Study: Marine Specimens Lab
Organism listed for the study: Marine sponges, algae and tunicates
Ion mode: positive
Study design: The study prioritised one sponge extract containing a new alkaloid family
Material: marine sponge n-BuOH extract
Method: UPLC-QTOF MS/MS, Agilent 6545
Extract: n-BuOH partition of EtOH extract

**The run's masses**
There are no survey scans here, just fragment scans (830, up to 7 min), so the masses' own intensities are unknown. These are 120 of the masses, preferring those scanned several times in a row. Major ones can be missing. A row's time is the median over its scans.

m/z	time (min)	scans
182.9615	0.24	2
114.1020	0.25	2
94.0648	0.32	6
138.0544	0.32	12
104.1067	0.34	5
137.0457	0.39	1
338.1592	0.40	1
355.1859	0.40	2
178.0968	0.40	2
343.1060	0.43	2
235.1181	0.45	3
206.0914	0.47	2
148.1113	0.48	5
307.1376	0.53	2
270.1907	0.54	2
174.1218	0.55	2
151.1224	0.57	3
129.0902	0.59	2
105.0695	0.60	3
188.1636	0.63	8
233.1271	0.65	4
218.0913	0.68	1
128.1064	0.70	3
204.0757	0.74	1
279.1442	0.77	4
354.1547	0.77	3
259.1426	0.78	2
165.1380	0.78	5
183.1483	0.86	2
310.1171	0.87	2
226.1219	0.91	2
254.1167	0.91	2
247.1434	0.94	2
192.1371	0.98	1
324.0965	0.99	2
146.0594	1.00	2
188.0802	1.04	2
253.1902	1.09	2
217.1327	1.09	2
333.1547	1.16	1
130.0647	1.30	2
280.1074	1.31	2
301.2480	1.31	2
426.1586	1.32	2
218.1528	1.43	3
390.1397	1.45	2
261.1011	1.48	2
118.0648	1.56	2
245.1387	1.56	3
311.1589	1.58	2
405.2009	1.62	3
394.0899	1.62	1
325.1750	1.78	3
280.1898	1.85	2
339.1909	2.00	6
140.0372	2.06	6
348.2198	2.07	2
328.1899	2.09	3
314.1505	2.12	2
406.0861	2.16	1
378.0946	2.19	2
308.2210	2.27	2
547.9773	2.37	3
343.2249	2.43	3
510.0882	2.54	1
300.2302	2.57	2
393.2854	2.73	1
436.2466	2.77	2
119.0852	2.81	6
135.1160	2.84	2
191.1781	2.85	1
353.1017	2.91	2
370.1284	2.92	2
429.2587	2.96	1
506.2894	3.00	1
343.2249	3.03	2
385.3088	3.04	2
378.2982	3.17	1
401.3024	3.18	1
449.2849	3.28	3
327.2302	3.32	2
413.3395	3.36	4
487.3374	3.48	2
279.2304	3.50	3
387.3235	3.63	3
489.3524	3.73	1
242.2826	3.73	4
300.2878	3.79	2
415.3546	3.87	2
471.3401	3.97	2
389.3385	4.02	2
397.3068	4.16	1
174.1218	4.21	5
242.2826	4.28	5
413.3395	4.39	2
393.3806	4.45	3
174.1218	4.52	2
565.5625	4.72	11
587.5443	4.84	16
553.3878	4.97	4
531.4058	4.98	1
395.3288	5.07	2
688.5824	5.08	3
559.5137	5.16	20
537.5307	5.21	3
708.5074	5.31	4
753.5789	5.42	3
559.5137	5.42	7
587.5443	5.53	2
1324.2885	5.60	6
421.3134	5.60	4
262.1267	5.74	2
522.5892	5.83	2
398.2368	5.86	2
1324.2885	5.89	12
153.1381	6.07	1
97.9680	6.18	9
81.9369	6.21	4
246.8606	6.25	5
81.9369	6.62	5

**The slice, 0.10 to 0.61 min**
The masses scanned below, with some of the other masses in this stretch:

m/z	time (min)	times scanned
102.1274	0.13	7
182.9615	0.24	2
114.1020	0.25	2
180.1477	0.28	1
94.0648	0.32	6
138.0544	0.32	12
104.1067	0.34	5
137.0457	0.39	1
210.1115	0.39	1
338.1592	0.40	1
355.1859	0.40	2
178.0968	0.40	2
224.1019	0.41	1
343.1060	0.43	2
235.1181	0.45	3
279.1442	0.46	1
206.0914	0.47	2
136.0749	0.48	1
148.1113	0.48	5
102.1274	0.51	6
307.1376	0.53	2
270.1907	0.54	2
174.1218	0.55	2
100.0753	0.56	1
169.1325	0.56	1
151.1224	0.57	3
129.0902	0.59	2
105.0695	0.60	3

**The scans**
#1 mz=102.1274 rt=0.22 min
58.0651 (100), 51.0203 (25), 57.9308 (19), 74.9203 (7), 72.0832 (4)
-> Likely formula C6H15N ([M+H]+, ion C6H16N+). (p = 0.97).
Chance of each structure for C6H15N [M+H]+:
  Triethylamine, CCN(CC)CC (0.38)
  Dipropylamine, CCCNCCC (0.07)
  N,N-dimethylbutylamine, CCCCN(C)C (0.06)
  hexylamine, CCCCCCN (0.05)
  something else (0.44)
Assigned peaks:
  m/z 58.0651 C3H8N+ (C3H8 lost)

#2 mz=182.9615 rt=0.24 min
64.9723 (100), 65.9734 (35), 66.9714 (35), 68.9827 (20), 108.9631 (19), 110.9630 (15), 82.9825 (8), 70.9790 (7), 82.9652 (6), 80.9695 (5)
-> Reads as inorganic or metal-containing ion. (p = 0.80)

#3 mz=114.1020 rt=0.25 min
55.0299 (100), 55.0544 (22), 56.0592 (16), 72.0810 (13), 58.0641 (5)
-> Likely formula C5H11N3 ([M+H]+, ion C5H12N3+). (p = 0.95). Class: Organonitrogen compounds.
Chance of each structure for C5H11N3 [M+H]+:
  N#CNCCCCN (in silico) (0.10)
  4-(iminomethylideneamino)butan-2-amine, CC(N)CCN=C=N (0.05)
  pyrrolidine-1-carboximidamide, N=C(N)N1CCCC1 (0.05)
  something else (0.80)
Assigned peaks:
  m/z 72.0810 C4H10N+ (CH2N2 lost)
  m/z 55.0544 C4H7+ (CH5N3 lost)
  m/z 55.0299 C2H3N2+ (C3H9N lost)

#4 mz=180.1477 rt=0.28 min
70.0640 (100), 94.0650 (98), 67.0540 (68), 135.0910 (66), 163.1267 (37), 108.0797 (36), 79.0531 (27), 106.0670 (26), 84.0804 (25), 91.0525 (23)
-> Losses from the precursor: C2H7N to 135.0910. Fragments with one fitting formula: 94.0650 C6H8N+, 84.0804 C5H10N+, 70.0640 C4H8N+. Often a marker: 84.0804 (lysine or pipecolate immonium), 70.0640 (proline immonium); isomers are possible. Formula candidates: C10H18N3+ 0.21. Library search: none.

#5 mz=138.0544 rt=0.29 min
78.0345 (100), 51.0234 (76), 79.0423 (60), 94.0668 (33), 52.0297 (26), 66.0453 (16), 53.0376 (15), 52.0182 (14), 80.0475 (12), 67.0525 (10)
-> The ion is C7H8NO2+. (p = 1.00).
Assigned peaks:
  m/z 78.0345 C5H4N+ (C2H4O2 lost)
  m/z 53.0376 C4H5+ (C3H3NO2 lost)
  m/z 52.0182 C3H2N+ (C4H6O2 lost)
  m/z 51.0234 C4H3+ (C3H5NO2 lost)

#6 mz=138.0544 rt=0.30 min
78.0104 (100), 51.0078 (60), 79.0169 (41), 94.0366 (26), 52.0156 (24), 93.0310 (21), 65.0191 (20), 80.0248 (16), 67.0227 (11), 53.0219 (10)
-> The ion is C7H8NO2+. Some main peaks are unassigned, so the spectrum may be mixed.

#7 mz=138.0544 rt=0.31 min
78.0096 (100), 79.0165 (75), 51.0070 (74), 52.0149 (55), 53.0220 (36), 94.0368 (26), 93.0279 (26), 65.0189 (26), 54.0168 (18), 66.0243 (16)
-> The ion is C7H8NO2+. Some main peaks are unassigned, so the spectrum may be mixed.

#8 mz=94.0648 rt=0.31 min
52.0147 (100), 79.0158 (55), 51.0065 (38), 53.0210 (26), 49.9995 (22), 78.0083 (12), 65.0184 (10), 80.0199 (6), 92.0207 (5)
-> The ion is C6H8N+. May be an in-source fragment. Some main peaks are unassigned, so the spectrum may be mixed.

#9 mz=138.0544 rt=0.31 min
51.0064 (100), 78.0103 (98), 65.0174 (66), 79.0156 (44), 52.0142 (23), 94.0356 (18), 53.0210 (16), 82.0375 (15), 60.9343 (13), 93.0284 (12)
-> The ion is C7H8NO2+. Some main peaks are unassigned, so the spectrum may be mixed.

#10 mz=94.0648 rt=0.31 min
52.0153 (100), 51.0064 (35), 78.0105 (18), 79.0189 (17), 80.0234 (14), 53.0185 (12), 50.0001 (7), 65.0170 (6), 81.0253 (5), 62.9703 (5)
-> The ion is C6H8N+. May be an in-source fragment. Some main peaks are unassigned, so the spectrum may be mixed.

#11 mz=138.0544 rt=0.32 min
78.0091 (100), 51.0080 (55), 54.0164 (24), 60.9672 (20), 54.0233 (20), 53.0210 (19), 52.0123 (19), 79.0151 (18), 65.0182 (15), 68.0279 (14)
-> The ion is C7H8NO2+. Some main peaks are unassigned, so the spectrum may be mixed.

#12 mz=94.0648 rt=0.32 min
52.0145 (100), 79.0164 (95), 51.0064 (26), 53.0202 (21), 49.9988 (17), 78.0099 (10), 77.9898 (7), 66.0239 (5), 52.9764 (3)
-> The ion is C6H8N+. Some main peaks are unassigned, so the spectrum may be mixed.

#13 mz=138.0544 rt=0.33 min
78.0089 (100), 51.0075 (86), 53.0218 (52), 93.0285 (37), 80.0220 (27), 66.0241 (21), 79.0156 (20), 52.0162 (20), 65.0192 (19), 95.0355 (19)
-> The ion is C7H8NO2+. Some main peaks are unassigned, so the spectrum may be mixed.

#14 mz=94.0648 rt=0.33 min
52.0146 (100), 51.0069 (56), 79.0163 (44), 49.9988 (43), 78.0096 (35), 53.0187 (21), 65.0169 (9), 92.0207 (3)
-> The ion is C6H8N+. Some main peaks are unassigned, so the spectrum may be mixed.

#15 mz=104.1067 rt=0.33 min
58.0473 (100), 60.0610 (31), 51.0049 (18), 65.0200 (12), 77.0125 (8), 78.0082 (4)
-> Ion formula probably C5H14NO+. Some main peaks are unassigned, so the spectrum may be mixed.

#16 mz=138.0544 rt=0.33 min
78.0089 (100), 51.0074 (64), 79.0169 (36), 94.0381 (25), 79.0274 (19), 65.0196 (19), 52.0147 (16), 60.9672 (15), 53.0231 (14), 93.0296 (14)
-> The ion is C7H8NO2+. Some main peaks are unassigned, so the spectrum may be mixed.

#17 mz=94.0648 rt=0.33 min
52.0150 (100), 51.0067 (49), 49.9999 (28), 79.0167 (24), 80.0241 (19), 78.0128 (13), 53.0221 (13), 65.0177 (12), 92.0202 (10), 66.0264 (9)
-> The ion is C6H8N+. Some main peaks are unassigned, so the spectrum may be mixed.

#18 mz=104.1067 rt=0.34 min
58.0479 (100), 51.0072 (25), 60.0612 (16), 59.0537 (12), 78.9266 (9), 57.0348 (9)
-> Ion formula probably C5H14NO+. Some main peaks are unassigned, so the spectrum may be mixed.

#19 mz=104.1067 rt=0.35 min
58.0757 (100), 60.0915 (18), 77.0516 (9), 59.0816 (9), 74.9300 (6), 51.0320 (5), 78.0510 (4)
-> Ion formula probably C5H14NO+. This scan alone may not settle the call. Some main peaks are unassigned, so the spectrum may be mixed.

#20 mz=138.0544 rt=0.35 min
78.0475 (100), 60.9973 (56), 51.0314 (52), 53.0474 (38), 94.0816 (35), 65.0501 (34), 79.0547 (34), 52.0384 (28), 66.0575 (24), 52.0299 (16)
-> The ion is C7H8NO2+. This scan alone may not settle the call.

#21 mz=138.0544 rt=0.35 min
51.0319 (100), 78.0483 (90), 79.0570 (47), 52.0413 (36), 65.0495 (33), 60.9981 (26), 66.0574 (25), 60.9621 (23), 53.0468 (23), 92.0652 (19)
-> The ion is C7H8NO2+. This scan alone may not settle the call. Some main peaks are unassigned, so the spectrum may be mixed.

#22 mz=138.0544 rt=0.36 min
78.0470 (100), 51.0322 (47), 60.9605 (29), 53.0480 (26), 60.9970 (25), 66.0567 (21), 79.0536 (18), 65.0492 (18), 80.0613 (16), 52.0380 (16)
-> The ion is C7H8NO2+. This scan alone may not settle the call.

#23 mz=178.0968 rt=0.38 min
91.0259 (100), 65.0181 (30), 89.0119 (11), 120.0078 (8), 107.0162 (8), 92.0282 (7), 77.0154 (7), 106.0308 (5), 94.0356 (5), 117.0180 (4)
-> Likely formula C9H11N3O ([M+H]+, ion C9H12N3O+). Some main peaks are unassigned, so the spectrum may be mixed.

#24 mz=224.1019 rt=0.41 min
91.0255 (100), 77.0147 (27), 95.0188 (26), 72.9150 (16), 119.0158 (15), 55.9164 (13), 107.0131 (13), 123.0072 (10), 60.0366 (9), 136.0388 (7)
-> Formula candidates: C10H14N3O3+ 0.17. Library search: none.

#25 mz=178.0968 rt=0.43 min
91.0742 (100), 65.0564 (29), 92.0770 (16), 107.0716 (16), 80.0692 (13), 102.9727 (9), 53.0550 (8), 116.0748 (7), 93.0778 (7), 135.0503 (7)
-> Ion formula probably C9H12N3O+.

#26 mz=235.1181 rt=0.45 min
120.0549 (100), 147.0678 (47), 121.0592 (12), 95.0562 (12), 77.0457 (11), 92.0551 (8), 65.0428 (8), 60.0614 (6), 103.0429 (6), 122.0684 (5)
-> Formula candidates: C11H15N4O2+ 0.20. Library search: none.

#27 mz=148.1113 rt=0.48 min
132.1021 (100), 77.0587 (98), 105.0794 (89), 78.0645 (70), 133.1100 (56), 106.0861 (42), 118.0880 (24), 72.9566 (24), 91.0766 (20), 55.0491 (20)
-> Ion formula probably C10H14N+. This scan alone may not settle the call. Some main peaks are unassigned, so the spectrum may be mixed.

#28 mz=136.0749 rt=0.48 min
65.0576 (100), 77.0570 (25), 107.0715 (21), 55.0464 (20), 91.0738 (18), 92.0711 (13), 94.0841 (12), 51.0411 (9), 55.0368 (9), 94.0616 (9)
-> Ion formula probably C8H10NO+. Some main peaks are unassigned, so the spectrum may be mixed.

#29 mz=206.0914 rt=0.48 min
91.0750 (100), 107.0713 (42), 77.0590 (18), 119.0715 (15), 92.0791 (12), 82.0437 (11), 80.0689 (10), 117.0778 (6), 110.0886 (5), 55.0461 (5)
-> No formula scored well. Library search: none.

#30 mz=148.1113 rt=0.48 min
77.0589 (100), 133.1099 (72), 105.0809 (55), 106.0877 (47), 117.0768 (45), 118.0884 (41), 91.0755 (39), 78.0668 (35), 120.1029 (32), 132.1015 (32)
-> Ion formula probably C10H14N+. This scan alone may not settle the call. Some main peaks are unassigned, so the spectrum may be mixed.

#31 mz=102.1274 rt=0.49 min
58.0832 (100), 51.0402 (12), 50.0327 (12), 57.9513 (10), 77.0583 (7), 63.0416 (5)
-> Ion formula probably C6H16N+. Some main peaks are unassigned, so the spectrum may be mixed.

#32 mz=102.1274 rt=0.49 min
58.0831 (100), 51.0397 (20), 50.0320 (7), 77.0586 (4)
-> Ion formula probably C6H16N+. Some main peaks are unassigned, so the spectrum may be mixed.

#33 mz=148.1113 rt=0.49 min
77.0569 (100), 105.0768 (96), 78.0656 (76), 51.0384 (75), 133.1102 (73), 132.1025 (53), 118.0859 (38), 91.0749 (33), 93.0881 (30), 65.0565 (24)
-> Ion formula probably C10H14N+. Some main peaks are unassigned, so the spectrum may be mixed.

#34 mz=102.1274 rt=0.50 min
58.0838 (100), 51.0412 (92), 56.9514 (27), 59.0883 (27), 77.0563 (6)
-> Ion formula probably C6H16N+. Some main peaks are unassigned, so the spectrum may be mixed.

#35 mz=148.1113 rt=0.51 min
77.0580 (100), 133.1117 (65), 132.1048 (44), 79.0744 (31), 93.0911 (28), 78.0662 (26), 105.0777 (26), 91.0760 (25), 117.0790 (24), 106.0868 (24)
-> Ion formula probably C10H14N+. This scan alone may not settle the call. Some main peaks are unassigned, so the spectrum may be mixed.

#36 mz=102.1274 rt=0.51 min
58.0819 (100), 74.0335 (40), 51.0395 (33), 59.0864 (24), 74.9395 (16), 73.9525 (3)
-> Ion formula probably C6H16N+. Some main peaks are unassigned, so the spectrum may be mixed.

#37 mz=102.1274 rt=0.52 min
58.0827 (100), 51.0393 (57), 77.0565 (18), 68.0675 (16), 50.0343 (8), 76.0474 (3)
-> Ion formula probably C6H16N+. Some main peaks are unassigned, so the spectrum may be mixed.

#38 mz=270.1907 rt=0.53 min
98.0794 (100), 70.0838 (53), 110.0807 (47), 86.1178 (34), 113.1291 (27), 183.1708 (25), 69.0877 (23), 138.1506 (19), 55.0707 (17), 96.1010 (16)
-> Losses from the precursor: C5H8O4 to 138.1506. No formula scored well. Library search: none.

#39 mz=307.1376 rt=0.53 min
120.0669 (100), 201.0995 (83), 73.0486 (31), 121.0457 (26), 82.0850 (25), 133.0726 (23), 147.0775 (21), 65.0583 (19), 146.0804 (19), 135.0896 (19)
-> Fragments with one fitting formula: 146.0804 C6H12NO3+. No formula scored well. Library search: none.

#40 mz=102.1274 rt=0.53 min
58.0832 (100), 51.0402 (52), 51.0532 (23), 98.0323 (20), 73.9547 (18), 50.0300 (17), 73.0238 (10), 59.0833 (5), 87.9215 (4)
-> The ion is C6H16N+. Some main peaks are unassigned, so the spectrum may be mixed.

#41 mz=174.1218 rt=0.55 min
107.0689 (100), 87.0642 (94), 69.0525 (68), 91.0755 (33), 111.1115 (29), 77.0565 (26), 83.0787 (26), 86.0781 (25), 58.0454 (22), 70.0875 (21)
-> Ion formula probably C7H16N3O2+. This scan alone may not settle the call. Some main peaks are unassigned, so the spectrum may be mixed.

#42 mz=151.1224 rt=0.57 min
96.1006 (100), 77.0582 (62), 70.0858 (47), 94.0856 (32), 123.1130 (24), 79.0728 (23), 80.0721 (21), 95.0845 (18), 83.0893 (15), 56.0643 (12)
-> Ion formula probably C9H15N2+. Some main peaks are unassigned, so the spectrum may be mixed.

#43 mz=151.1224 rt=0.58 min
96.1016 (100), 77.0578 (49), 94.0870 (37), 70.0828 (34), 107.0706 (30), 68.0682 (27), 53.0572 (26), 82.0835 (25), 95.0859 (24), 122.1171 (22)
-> Ion formula probably C9H15N2+. Another ion of the same compound would help confirm this. Some main peaks are unassigned, so the spectrum may be mixed.

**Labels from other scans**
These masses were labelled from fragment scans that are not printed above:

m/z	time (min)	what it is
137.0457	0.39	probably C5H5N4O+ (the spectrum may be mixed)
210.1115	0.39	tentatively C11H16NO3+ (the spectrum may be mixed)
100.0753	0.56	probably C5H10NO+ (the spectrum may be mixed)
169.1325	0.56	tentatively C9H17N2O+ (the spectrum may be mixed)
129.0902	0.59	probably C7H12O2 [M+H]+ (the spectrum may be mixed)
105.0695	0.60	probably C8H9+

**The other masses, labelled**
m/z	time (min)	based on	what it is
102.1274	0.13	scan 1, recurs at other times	probably C6H15N [M+H]+ (perhaps background, or a peak's tail)
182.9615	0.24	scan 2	probably an inorganic or metal-containing ion
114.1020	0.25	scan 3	probably C5H11N3 [M+H]+
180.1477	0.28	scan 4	unknown
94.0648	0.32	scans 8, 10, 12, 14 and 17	probably C6H8N+ (the spectrum may be mixed)
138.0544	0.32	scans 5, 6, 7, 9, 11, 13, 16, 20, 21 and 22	C7H8NO2+
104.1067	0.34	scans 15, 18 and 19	tentatively C5H14NO+ (the spectrum may be mixed)
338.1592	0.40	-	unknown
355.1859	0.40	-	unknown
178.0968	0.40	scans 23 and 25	probably C9H11N3O [M+H]+ (the spectrum may be mixed)
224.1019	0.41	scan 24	unknown
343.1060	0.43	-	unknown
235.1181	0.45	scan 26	unknown
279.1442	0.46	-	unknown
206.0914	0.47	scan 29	unknown
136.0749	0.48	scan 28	tentatively C8H10NO+ (the spectrum may be mixed)
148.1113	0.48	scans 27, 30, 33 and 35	tentatively C10H14N+ (the spectrum may be mixed)
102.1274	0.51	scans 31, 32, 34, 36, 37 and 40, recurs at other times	tentatively C6H16N+ (the spectrum may be mixed) (perhaps background, or a peak's tail)
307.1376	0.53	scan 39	unknown
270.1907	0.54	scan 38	unknown
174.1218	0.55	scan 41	tentatively C7H16N3O2+ (the spectrum may be mixed)
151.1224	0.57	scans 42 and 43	tentatively C9H15N2+ (the spectrum may be mixed)